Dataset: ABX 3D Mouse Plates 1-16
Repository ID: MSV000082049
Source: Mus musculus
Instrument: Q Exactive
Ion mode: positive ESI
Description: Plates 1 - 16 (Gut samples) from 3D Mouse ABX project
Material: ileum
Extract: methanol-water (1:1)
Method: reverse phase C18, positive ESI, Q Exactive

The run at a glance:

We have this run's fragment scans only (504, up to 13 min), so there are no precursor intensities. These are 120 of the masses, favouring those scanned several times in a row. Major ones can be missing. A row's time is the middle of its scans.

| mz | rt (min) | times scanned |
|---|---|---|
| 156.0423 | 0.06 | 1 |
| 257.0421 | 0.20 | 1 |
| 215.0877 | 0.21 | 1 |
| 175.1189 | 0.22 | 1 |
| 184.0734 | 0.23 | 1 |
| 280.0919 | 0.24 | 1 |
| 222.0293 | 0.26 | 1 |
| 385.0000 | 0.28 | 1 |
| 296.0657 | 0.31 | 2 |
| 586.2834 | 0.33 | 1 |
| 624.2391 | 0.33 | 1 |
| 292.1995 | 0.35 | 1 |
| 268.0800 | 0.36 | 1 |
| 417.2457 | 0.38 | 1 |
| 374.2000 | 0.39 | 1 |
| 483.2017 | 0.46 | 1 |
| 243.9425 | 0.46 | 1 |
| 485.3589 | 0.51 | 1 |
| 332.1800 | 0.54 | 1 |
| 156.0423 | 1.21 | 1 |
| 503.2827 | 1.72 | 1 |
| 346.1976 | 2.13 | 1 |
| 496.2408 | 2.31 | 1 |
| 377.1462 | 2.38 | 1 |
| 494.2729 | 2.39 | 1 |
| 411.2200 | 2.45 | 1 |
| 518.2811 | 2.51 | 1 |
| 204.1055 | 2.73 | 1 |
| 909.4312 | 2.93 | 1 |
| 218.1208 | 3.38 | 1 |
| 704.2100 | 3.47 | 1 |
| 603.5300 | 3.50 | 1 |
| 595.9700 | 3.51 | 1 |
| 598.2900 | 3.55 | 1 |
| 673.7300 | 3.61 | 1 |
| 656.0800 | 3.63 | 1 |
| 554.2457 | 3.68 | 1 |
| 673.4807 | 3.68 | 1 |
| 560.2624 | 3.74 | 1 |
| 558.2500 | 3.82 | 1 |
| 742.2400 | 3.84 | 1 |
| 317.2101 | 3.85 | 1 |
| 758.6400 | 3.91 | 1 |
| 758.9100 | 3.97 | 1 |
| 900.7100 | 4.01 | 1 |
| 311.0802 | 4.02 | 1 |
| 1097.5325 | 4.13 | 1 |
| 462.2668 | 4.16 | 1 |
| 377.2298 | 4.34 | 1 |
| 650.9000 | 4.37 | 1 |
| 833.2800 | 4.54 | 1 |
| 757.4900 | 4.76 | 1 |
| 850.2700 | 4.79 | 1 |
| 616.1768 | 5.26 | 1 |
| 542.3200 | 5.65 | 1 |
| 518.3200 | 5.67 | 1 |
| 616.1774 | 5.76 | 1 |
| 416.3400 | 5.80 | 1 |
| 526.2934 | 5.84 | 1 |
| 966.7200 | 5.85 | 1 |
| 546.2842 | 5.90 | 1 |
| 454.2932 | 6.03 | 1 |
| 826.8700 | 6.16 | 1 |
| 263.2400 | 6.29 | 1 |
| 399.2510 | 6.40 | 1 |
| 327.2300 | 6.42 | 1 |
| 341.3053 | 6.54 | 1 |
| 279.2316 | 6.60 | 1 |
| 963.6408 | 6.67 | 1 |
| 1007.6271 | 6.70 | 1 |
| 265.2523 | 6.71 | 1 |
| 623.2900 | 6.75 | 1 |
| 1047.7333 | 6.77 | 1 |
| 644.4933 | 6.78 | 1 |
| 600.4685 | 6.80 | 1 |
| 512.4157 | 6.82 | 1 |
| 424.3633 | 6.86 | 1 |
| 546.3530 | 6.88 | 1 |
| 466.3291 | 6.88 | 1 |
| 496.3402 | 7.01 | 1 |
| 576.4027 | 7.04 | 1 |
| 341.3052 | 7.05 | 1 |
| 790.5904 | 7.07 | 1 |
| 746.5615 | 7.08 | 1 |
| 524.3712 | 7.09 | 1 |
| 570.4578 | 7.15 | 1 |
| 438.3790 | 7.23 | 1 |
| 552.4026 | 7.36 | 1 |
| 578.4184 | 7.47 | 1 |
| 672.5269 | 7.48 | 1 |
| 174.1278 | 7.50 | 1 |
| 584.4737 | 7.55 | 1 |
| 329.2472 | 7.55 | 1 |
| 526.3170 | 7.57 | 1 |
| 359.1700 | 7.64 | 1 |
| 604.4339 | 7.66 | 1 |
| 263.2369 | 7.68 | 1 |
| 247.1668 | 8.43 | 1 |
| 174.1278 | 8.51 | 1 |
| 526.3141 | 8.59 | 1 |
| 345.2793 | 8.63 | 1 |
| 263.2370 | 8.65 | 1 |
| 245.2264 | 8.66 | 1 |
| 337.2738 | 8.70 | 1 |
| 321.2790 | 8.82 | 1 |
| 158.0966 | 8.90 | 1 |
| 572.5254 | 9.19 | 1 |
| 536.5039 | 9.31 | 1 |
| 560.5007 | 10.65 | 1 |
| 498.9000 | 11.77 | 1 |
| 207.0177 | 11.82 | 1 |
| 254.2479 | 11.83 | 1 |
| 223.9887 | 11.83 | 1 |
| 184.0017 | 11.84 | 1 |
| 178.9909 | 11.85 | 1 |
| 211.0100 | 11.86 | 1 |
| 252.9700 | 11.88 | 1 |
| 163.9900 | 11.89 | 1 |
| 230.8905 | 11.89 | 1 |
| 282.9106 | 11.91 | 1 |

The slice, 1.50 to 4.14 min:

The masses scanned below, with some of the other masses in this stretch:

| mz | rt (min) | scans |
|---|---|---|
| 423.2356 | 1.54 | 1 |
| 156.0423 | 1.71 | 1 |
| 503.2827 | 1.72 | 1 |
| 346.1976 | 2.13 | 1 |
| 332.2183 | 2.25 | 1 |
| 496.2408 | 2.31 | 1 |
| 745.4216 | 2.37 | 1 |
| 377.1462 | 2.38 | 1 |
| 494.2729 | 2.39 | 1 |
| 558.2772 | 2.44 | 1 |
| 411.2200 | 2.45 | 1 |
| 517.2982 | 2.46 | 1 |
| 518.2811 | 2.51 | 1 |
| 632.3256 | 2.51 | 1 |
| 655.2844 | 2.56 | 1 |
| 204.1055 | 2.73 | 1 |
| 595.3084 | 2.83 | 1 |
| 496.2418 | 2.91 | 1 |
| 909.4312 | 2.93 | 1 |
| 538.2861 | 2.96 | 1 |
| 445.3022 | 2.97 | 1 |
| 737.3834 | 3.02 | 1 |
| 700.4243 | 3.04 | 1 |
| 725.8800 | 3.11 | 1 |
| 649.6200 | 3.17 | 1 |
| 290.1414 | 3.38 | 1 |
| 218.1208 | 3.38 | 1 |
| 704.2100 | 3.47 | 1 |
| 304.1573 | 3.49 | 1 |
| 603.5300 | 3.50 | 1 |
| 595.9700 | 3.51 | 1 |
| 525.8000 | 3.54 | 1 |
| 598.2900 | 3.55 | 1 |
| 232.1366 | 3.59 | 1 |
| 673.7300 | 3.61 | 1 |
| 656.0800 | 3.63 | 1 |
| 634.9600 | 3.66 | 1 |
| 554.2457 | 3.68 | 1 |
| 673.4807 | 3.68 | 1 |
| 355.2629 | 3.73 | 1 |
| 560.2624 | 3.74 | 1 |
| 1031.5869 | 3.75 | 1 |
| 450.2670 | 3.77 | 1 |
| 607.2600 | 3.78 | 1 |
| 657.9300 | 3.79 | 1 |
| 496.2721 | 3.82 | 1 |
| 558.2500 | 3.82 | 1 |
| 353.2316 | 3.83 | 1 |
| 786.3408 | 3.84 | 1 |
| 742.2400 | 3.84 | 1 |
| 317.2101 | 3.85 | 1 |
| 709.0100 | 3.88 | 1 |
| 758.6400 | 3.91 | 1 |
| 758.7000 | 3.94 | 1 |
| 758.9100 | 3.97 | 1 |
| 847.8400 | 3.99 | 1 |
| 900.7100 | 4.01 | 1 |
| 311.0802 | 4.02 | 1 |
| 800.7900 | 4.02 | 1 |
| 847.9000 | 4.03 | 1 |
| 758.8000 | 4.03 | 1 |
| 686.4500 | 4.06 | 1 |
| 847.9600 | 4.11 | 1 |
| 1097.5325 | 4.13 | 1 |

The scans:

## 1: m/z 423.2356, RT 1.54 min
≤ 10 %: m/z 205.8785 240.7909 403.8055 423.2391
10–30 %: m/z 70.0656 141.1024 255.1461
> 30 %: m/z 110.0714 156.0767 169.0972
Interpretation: Ion C19H31N6O5+, likely [M+H]+ of C19H30N6O5; structure open.
Peak formulas, by exact mass:
  70.0656 = C4H8N+
  110.0714 = C5H8N3+
  141.1024 = C7H13N2O+
  156.0767 = C6H10N3O2+
  169.0972 = C8H13N2O2+
  255.1461 = C11H19N4O3+
  423.2391 = precursor
Chance of each structure for C19H30N6O5 [M+H]+:
  CC(NC(=O)C1CCCN1)C(=O)NC(C(=O)NC(Cc1cnc[nH]1)C(=O)O)C(C)C (in silico), p=0.13
  CC(N)C(=O)N1CCCC1C(=O)NC(C(=O)NC(Cc1cnc[nH]1)C(=O)O)C(C)C (in silico), p=0.08
  none of these, p=0.79

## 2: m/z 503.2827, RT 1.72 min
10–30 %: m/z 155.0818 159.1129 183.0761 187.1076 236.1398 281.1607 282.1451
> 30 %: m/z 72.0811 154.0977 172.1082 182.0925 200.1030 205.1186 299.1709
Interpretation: Ion C21H39N6O8+, likely [M+H]+ of C21H38N6O8; structure open.
Peak formulas, by exact mass:
  72.0811 = C4H10N+
  154.0977 = C7H12N3O+
  155.0818 = C7H11N2O2+
  159.1129 = C7H15N2O2+
  172.1082 = C7H14N3O2+
  182.0925 = C8H12N3O2+
  183.0761 = C8H11N2O3+
  187.1076 = C8H15N2O3+
  200.1030 = C8H14N3O3+
  205.1186 = C8H17N2O4+
  236.1398 = C12H18N3O2+
  282.1451 = C13H20N3O4+
Chance of each structure for C21H38N6O8 [M+H]+:
  CC(NC(=O)C(N)CCC(N)=O)C(=O)NC(C(=O)NC(CO)C(=O)NC(C(=O)O)C(C)C)C(C)C (in silico), p=0.22
  none of these, p=0.78

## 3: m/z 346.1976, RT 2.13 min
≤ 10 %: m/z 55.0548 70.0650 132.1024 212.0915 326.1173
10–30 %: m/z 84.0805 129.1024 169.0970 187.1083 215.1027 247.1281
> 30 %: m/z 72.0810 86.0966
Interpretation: Tentatively Val-Asp-Ile, CCC(C)C(NC(=O)C(CC(=O)O)NC(=O)C(N)C(C)C)C(=O)O or a related isomer (C15H27N3O6, [M+H]+). Class: Polypeptides.
Peak formulas, by exact mass:
  55.0548 = C4H7+
  70.0650 = C4H8N+
  72.0810 = C4H10N+
  84.0805 = C5H10N+
  86.0966 = C5H12N+
  129.1024 = C6H13N2O+
  132.1024 = C6H14NO2+
  169.0970 = C8H13N2O2+
  187.1083 = C8H15N2O3+
  212.0915 = C10H14NO4+
  215.1027 = C9H15N2O4+
  247.1281 = C10H19N2O5+ (C5H9NO lost)
Chance of each structure for C15H27N3O6 [M+H]+:
  Val-Asp-Ile, CCC(C)C(NC(=O)C(CC(=O)O)NC(=O)C(N)C(C)C)C(=O)O, p=0.15
  Val-Asp-Leu, CC(C)CC(NC(=O)C(CC(=O)O)NC(=O)C(N)C(C)C)C(=O)O, p=0.06
  none of these, p=0.79

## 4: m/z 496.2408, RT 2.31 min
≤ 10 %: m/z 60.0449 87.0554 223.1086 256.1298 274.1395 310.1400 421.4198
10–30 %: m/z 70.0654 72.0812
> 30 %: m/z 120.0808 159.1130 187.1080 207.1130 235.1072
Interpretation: Ion C22H34N5O8+, likely [M+H]+ of C22H33N5O8; structure open. Class: Polypeptides.
Peak formulas, by exact mass:
  60.0449 = C2H6NO+
  70.0654 = C4H8N+
  72.0812 = C4H10N+
  87.0554 = C3H7N2O+
  120.0808 = C8H10N+
  159.1130 = C7H15N2O2+
  187.1080 = C8H15N2O3+
  207.1130 = C11H15N2O2+
  223.1086 = C11H15N2O3+
  235.1072 = C12H15N2O3+
  256.1298 = C11H18N3O4+
  274.1395 = C11H20N3O5+
  310.1400 = C14H20N3O5+
Chance of each structure for C22H33N5O8 [M+H]+:
  CC(C)C(NC(=O)C(N)CO)C(=O)NC(CO)C(=O)NC(Cc1ccccc1)C(=O)NCC(=O)O (in silico), p=0.22
  none of these, p=0.78

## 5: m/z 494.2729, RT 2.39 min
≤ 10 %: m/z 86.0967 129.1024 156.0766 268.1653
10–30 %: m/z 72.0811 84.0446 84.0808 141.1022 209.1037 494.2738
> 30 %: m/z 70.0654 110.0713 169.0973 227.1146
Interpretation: The ion is C22H36N7O6+. Class: Polypeptides.
Peak formulas, by exact mass:
  70.0654 = C4H8N+
  72.0811 = C4H10N+
  84.0446 = C4H6NO+
  84.0808 = C5H10N+
  86.0967 = C5H12N+
  110.0713 = C5H8N3+
  129.1024 = C6H13N2O+
  141.1022 = C7H13N2O+
  156.0766 = C6H10N3O2+
  169.0973 = C8H13N2O2+
  209.1037 = C9H13N4O2+
  227.1146 = C9H15N4O3+
  268.1653 = C13H22N3O3+
  494.2738 = precursor

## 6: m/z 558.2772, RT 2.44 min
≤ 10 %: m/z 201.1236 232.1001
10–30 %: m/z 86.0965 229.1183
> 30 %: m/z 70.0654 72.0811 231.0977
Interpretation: The ion is C24H40N5O10+.
Peak formulas, by exact mass:
  70.0654 = C4H8N+
  72.0811 = C4H10N+
  86.0965 = C5H12N+
  201.1236 = C9H17N2O3+
  229.1183 = C10H17N2O4+
  231.0977 = C9H15N2O5+

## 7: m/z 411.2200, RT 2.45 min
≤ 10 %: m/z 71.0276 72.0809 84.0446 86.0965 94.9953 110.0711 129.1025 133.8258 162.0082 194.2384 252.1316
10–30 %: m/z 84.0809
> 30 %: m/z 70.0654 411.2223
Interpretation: Ion C17H32N4NaO6+, likely [M+Na]+ of C17H32N4O6; structure open. Another ion of the same compound would help confirm this.
Peak formulas, by exact mass:
  70.0654 = C4H8N+
  72.0809 = C4H10N+
  84.0446 = C4H6NO+
  84.0809 = C5H10N+
  86.0965 = C5H12N+
  110.0711 = C5H8N3+
  129.1025 = C6H13N2O+
  252.1316 = C10H19N3NaO3+
  411.2223 = precursor

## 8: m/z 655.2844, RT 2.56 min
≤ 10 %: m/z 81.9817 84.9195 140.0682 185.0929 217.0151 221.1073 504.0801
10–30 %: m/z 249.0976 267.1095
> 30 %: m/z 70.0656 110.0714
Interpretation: Ion C30H39N8O9+, likely [M+H]+ of C30H38N8O9; structure open.
Peak formulas, by exact mass:
  70.0656 = C4H8N+
  110.0714 = C5H8N3+
  185.0929 = C8H13N2O3+
  221.1073 = C15H13N2+
Chance of each structure for C30H38N8O9 [M+H]+:
  NC(Cc1cnc[nH]1)C(=O)NC(CCC(=O)O)C(=O)N1CCCC1C(=O)NC(CO)C(=O)NC(Cc1c[nH]c2ccccc12)C(=O)O (in silico), p=0.17
  NC(CCC(=O)O)C(=O)NC(Cc1cnc[nH]1)C(=O)N1CCCC1C(=O)NC(CO)C(=O)NC(Cc1c[nH]c2ccccc12)C(=O)O (in silico), p=0.04
  none of these, p=0.79

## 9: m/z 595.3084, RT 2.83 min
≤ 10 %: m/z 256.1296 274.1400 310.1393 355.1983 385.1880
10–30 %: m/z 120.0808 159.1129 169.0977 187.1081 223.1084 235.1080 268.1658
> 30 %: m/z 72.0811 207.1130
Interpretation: Ion C27H43N6O9+, likely [M+H]+ of C27H42N6O9; structure open.
Peak formulas, by exact mass:
  72.0811 = C4H10N+
  120.0808 = C8H10N+
  159.1129 = C7H15N2O2+
  169.0977 = C8H13N2O2+
  187.1081 = C8H15N2O3+
  207.1130 = C11H15N2O2+
  223.1084 = C11H15N2O3+
  235.1080 = C12H15N2O3+
  256.1296 = C11H18N3O4+
  268.1658 = C13H22N3O3+
  274.1400 = C11H20N3O5+
  310.1393 = C14H20N3O5+
  355.1983 = C16H27N4O5+
  385.1880 = C20H25N4O4+

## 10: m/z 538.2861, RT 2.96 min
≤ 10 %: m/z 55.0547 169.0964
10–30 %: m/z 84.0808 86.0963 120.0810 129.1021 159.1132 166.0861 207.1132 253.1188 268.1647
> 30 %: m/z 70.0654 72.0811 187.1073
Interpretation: Fragments with one fitting formula: 159.1132 C7H15N2O2+, 129.1021 C6H13N2O+, 120.0810 C8H10N+, 86.0963 C5H12N+, 84.0808 C5H10N+, 72.0811 C4H10N+, 70.0654 C4H8N+. Possible markers: 120.0810 (phenylalanine immonium), 86.0963 (leucine or isoleucine immonium), 84.0808 (lysine or pipecolate immonium).

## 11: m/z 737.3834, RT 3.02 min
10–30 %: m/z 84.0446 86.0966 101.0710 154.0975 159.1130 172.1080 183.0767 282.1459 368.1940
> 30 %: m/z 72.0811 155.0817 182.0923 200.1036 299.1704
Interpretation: Fragments with one fitting formula: 172.1080 C7H14N3O2+, 159.1130 C7H15N2O2+, 155.0817 C7H11N2O2+, 154.0975 C7H12N3O+, 101.0710 C4H9N2O+, 86.0966 C5H12N+, 84.0446 C4H6NO+, 72.0811 C4H10N+. Possible markers: 86.0966 (leucine or isoleucine immonium), 84.0446 (glutamate or glutamine fragment).

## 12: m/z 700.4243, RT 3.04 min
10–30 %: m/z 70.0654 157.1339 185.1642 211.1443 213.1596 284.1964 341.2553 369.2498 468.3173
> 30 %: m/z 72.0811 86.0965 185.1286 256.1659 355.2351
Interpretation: Ion C32H58N7O10+, likely [M+H]+ of C32H57N7O10; structure open.
Peak formulas, by exact mass:
  70.0654 = C4H8N+
  72.0811 = C4H10N+
  86.0965 = C5H12N+
  157.1339 = C8H17N2O+
  185.1286 = C9H17N2O2+
  185.1642 = C10H21N2O+
  211.1443 = C11H19N2O2+
  213.1596 = C11H21N2O2+
  256.1659 = C12H22N3O3+
  284.1964 = C14H26N3O3+
  341.2553 = C17H33N4O3+
  355.2351 = C17H31N4O4+

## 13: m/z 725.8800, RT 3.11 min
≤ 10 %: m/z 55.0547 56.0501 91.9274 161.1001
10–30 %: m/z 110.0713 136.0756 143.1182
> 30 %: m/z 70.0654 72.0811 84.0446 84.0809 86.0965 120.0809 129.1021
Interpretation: Fragments with one fitting formula: 143.1182 C7H15N2O+, 136.0756 C8H10NO+, 129.1021 C6H13N2O+, 120.0809 C8H10N+, 110.0713 C5H8N3+, 86.0965 C5H12N+, 84.0809 C5H10N+, 84.0446 C4H6NO+, 72.0811 C4H10N+, 70.0654 C4H8N+, 56.0501 C3H6N+, 55.0547 C4H7+. Possible markers: 120.0809 (phenylalanine immonium), 110.0713 (histidine immonium), 86.0965 (leucine or isoleucine immonium).

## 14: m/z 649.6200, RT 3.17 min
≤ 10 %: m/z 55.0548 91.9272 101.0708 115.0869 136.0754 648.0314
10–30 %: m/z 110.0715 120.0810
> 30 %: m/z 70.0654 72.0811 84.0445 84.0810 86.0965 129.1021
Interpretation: Fragments with one fitting formula: 129.1021 C6H13N2O+, 120.0810 C8H10N+, 115.0869 C5H11N2O+, 110.0715 C5H8N3+, 101.0708 C4H9N2O+, 86.0965 C5H12N+, 84.0810 C5H10N+, 84.0445 C4H6NO+, 72.0811 C4H10N+, 70.0654 C4H8N+, 55.0548 C4H7+. Possible markers: 120.0810 (phenylalanine immonium), 110.0715 (histidine immonium), 86.0965 (leucine or isoleucine immonium).

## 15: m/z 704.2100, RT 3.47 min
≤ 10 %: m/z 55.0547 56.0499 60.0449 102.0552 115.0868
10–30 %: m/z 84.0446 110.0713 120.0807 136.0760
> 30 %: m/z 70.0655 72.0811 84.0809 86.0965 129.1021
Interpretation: Fragments with one fitting formula: 136.0760 C8H10NO+, 129.1021 C6H13N2O+, 120.0807 C8H10N+, 115.0868 C5H11N2O+, 110.0713 C5H8N3+, 102.0552 C4H8NO2+, 86.0965 C5H12N+, 84.0809 C5H10N+, 84.0446 C4H6NO+, 72.0811 C4H10N+, 70.0655 C4H8N+, 56.0499 C3H6N+. Possible markers: 120.0807 (phenylalanine immonium), 110.0713 (histidine immonium), 86.0965 (leucine or isoleucine immonium).

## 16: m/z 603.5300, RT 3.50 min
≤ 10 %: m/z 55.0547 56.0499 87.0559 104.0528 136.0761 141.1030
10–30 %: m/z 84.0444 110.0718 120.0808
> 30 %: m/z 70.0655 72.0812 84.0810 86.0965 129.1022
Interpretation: Fragments with one fitting formula: 141.1030 C7H13N2O+, 136.0761 C8H10NO+, 129.1022 C6H13N2O+, 120.0808 C8H10N+, 87.0559 C3H7N2O+, 86.0965 C5H12N+, 84.0810 C5H10N+, 84.0444 C4H6NO+, 72.0812 C4H10N+, 70.0655 C4H8N+, 56.0499 C3H6N+, 55.0547 C4H7+. Possible markers: 120.0808 (phenylalanine immonium), 86.0965 (leucine or isoleucine immonium), 84.0810 (lysine or pipecolate immonium). Formula candidates: C34H71N2O6+, score 0.38.

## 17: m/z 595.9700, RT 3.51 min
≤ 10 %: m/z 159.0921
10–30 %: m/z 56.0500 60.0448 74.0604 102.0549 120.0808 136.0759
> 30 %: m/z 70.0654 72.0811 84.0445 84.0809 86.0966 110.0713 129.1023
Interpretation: Fragments with one fitting formula: 159.0921 C10H11N2+, 136.0759 C8H10NO+, 129.1023 C6H13N2O+, 120.0808 C8H10N+, 110.0713 C5H8N3+, 102.0549 C4H8NO2+, 86.0966 C5H12N+, 84.0809 C5H10N+, 84.0445 C4H6NO+, 74.0604 C3H8NO+, 72.0811 C4H10N+, 70.0654 C4H8N+, 60.0448 C2H6NO+, 56.0500 C3H6N+. Possible markers: 136.0759 (tyrosine immonium), 120.0808 (phenylalanine immonium), 110.0713 (histidine immonium).

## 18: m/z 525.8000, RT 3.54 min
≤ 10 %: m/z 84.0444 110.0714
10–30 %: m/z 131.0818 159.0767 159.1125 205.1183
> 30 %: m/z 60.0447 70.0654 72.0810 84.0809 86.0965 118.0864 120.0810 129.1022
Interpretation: Fragments with one fitting formula: 159.0767 C6H11N2O3+, 131.0818 C5H11N2O2+, 129.1022 C6H13N2O+, 120.0810 C8H10N+, 118.0864 C5H12NO2+, 110.0714 C5H8N3+, 86.0965 C5H12N+, 84.0809 C5H10N+, 84.0444 C4H6NO+, 72.0810 C4H10N+, 70.0654 C4H8N+, 60.0447 C2H6NO+. Possible markers: 120.0810 (phenylalanine immonium), 86.0965 (leucine or isoleucine immonium), 84.0809 (lysine or pipecolate immonium).

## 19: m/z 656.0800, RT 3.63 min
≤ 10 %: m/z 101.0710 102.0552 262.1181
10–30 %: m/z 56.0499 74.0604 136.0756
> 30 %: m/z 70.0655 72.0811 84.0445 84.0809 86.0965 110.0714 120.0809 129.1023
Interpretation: Fragments with one fitting formula: 136.0756 C8H10NO+, 129.1023 C6H13N2O+, 120.0809 C8H10N+, 110.0714 C5H8N3+, 102.0552 C4H8NO2+, 101.0710 C4H9N2O+, 86.0965 C5H12N+, 84.0809 C5H10N+, 84.0445 C4H6NO+, 74.0604 C3H8NO+, 72.0811 C4H10N+, 70.0655 C4H8N+, 56.0499 C3H6N+. Possible markers: 136.0756 (tyrosine immonium), 120.0809 (phenylalanine immonium), 110.0714 (histidine immonium).

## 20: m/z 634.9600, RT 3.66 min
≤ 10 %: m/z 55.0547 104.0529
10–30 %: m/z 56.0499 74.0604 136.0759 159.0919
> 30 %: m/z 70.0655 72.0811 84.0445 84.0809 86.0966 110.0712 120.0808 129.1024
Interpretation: Fragments with one fitting formula: 159.0919 C10H11N2+, 136.0759 C8H10NO+, 129.1024 C6H13N2O+, 120.0808 C8H10N+, 110.0712 C5H8N3+, 86.0966 C5H12N+, 84.0809 C5H10N+, 84.0445 C4H6NO+, 74.0604 C3H8NO+, 72.0811 C4H10N+, 70.0655 C4H8N+, 56.0499 C3H6N+, 55.0547 C4H7+. Possible markers: 136.0759 (tyrosine immonium), 120.0808 (phenylalanine immonium), 110.0712 (histidine immonium).

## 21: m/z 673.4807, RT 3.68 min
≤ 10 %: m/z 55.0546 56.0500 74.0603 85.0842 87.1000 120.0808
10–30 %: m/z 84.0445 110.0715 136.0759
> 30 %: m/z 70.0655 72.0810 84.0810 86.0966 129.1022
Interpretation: Fragments with one fitting formula: 136.0759 C8H10NO+, 129.1022 C6H13N2O+, 120.0808 C8H10N+, 110.0715 C5H8N3+, 86.0966 C5H12N+, 84.0810 C5H10N+, 84.0445 C4H6NO+, 72.0810 C4H10N+, 70.0655 C4H8N+, 56.0500 C3H6N+. Possible markers: 86.0966 (leucine or isoleucine immonium), 84.0810 (lysine or pipecolate immonium), 84.0445 (glutamate or glutamine fragment).

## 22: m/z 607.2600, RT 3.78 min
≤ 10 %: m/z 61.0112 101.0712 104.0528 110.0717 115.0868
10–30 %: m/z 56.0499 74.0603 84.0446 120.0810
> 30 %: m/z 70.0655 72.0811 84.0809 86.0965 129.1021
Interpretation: Fragments with one fitting formula: 129.1021 C6H13N2O+, 120.0810 C8H10N+, 115.0868 C5H11N2O+, 101.0712 C4H9N2O+, 86.0965 C5H12N+, 84.0809 C5H10N+, 84.0446 C4H6NO+, 74.0603 C3H8NO+, 72.0811 C4H10N+, 70.0655 C4H8N+, 56.0499 C3H6N+. Possible markers: 120.0810 (phenylalanine immonium), 86.0965 (leucine or isoleucine immonium), 84.0809 (lysine or pipecolate immonium).

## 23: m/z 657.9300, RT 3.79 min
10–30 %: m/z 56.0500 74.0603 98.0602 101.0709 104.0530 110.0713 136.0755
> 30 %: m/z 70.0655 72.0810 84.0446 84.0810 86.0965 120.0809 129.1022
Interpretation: Fragments with one fitting formula: 136.0755 C8H10NO+, 129.1022 C6H13N2O+, 120.0809 C8H10N+, 110.0713 C5H8N3+, 101.0709 C4H9N2O+, 98.0602 C5H8NO+, 86.0965 C5H12N+, 84.0810 C5H10N+, 84.0446 C4H6NO+, 74.0603 C3H8NO+, 72.0810 C4H10N+, 70.0655 C4H8N+, 56.0500 C3H6N+. Possible markers: 136.0755 (tyrosine immonium), 120.0809 (phenylalanine immonium), 110.0713 (histidine immonium).

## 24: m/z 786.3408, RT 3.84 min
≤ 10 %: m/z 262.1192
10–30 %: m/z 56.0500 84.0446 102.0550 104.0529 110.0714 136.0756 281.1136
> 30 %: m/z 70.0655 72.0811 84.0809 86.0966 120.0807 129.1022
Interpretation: Fragments with one fitting formula: 136.0756 C8H10NO+, 129.1022 C6H13N2O+, 120.0807 C8H10N+, 110.0714 C5H8N3+, 102.0550 C4H8NO2+, 86.0966 C5H12N+, 84.0809 C5H10N+, 84.0446 C4H6NO+, 72.0811 C4H10N+, 70.0655 C4H8N+, 56.0500 C3H6N+. Possible markers: 136.0756 (tyrosine immonium), 120.0807 (phenylalanine immonium), 110.0714 (histidine immonium).

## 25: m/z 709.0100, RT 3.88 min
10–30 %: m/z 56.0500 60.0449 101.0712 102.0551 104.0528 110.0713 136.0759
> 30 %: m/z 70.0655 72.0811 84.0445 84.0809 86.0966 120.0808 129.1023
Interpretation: Fragments with one fitting formula: 136.0759 C8H10NO+, 129.1023 C6H13N2O+, 120.0808 C8H10N+, 110.0713 C5H8N3+, 102.0551 C4H8NO2+, 101.0712 C4H9N2O+, 86.0966 C5H12N+, 84.0809 C5H10N+, 84.0445 C4H6NO+, 72.0811 C4H10N+, 70.0655 C4H8N+, 60.0449 C2H6NO+, 56.0500 C3H6N+. Possible markers: 136.0759 (tyrosine immonium), 120.0808 (phenylalanine immonium), 110.0713 (histidine immonium).

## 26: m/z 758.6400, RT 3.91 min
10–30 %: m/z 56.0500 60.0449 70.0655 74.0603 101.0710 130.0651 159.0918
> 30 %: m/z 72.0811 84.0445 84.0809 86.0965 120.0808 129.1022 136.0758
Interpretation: Fragments with one fitting formula: 159.0918 C10H11N2+, 136.0758 C8H10NO+, 130.0651 C9H8N+, 129.1022 C6H13N2O+, 120.0808 C8H10N+, 101.0710 C4H9N2O+, 86.0965 C5H12N+, 84.0809 C5H10N+, 84.0445 C4H6NO+, 74.0603 C3H8NO+, 72.0811 C4H10N+, 70.0655 C4H8N+, 60.0449 C2H6NO+, 56.0500 C3H6N+. Possible markers: 159.0918 (tryptophan immonium), 136.0758 (tyrosine immonium), 130.0651 (indole methylene). Formula candidates: C46H84N3O5+, score 0.13.

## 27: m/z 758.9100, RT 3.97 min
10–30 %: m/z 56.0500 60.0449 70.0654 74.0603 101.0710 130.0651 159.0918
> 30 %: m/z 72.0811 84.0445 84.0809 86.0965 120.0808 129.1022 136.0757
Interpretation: Fragments with one fitting formula: 159.0918 C10H11N2+, 136.0757 C8H10NO+, 130.0651 C9H8N+, 129.1022 C6H13N2O+, 120.0808 C8H10N+, 101.0710 C4H9N2O+, 86.0965 C5H12N+, 84.0809 C5H10N+, 84.0445 C4H6NO+, 74.0603 C3H8NO+, 72.0811 C4H10N+, 70.0654 C4H8N+, 60.0449 C2H6NO+, 56.0500 C3H6N+. Possible markers: 159.0918 (tryptophan immonium), 136.0757 (tyrosine immonium), 130.0651 (indole methylene).

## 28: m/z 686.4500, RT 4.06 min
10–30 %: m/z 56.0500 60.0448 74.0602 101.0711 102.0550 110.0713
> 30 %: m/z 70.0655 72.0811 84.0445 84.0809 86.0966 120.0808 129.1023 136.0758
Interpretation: Fragments with one fitting formula: 136.0758 C8H10NO+, 129.1023 C6H13N2O+, 120.0808 C8H10N+, 110.0713 C5H8N3+, 102.0550 C4H8NO2+, 101.0711 C4H9N2O+, 86.0966 C5H12N+, 84.0809 C5H10N+, 84.0445 C4H6NO+, 74.0602 C3H8NO+, 72.0811 C4H10N+, 70.0655 C4H8N+, 60.0448 C2H6NO+, 56.0500 C3H6N+. Possible markers: 136.0758 (tyrosine immonium), 120.0808 (phenylalanine immonium), 110.0713 (histidine immonium).

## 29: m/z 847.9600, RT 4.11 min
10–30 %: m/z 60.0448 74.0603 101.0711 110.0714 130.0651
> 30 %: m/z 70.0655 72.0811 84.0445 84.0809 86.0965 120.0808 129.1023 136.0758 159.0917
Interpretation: Fragments with one fitting formula: 159.0917 C10H11N2+, 136.0758 C8H10NO+, 130.0651 C9H8N+, 129.1023 C6H13N2O+, 120.0808 C8H10N+, 110.0714 C5H8N3+, 101.0711 C4H9N2O+, 86.0965 C5H12N+, 84.0809 C5H10N+, 84.0445 C4H6NO+, 74.0603 C3H8NO+, 72.0811 C4H10N+, 70.0655 C4H8N+, 60.0448 C2H6NO+. Possible markers: 159.0917 (tryptophan immonium), 136.0758 (tyrosine immonium), 130.0651 (indole methylene).

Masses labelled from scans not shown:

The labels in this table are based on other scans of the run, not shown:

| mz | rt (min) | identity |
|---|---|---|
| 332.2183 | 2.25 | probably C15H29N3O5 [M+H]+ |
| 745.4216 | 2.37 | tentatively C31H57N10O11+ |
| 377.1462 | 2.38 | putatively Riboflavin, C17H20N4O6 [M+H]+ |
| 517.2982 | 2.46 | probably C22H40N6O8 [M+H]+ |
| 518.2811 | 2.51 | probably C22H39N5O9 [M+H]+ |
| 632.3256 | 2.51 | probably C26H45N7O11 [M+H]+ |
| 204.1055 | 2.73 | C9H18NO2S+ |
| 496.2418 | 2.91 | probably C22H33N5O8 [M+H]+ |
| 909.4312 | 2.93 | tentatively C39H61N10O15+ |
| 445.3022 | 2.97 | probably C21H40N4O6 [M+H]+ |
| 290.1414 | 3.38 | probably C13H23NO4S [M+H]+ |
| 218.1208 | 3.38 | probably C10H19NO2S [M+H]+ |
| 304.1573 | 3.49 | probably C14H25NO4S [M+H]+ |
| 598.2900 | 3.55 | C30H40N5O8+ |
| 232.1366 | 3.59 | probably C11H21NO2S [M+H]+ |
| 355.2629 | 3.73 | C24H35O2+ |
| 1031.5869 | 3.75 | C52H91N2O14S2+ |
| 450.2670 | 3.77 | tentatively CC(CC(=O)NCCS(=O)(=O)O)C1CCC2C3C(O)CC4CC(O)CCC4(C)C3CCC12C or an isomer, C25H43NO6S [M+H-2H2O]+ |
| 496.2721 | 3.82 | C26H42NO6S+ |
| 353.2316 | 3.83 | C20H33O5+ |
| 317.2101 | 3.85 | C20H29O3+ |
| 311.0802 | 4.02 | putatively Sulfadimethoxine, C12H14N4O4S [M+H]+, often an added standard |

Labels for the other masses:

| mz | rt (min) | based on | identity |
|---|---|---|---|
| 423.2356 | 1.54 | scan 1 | probably C19H30N6O5 [M+H]+ |
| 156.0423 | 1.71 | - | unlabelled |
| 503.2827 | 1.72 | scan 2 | probably C21H38N6O8 [M+H]+ |
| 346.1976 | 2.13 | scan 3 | tentatively Val-Asp-Ile or an isomer, C15H27N3O6 [M+H]+ |
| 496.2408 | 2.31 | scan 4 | probably C22H33N5O8 [M+H]+ |
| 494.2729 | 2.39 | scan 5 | C22H36N7O6+ |
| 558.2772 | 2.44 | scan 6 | C24H40N5O10+ |
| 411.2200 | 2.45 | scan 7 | probably C17H32N4O6 [M+Na]+ |
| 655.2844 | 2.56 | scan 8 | probably C30H38N8O9 [M+H]+ |
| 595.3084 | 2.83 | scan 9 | probably C27H42N6O9 [M+H]+ |
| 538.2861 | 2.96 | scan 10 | unlabelled |
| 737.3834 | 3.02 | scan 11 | unlabelled |
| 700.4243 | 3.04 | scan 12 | probably C32H57N7O10 [M+H]+ |
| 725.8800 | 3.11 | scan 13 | unlabelled |
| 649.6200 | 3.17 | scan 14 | unlabelled |
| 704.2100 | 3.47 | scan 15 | unlabelled |
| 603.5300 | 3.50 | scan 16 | unlabelled |
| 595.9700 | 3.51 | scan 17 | unlabelled |
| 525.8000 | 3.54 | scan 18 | unlabelled |
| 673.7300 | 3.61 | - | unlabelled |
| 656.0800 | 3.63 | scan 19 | unlabelled |
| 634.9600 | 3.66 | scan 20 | unlabelled |
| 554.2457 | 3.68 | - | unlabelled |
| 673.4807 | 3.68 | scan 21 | unlabelled |
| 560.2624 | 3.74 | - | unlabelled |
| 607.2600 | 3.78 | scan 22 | unlabelled |
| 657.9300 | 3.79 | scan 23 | unlabelled |
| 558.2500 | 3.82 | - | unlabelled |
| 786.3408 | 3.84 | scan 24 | unlabelled |
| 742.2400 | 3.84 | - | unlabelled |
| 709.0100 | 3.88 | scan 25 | unlabelled |
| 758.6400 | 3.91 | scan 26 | unlabelled |
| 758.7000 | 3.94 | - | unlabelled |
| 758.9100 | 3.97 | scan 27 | unlabelled |
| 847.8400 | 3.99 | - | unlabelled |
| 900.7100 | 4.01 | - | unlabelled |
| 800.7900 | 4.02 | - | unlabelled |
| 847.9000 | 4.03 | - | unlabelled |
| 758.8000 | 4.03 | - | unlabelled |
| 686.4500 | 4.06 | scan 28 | unlabelled |
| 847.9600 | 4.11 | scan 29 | unlabelled |
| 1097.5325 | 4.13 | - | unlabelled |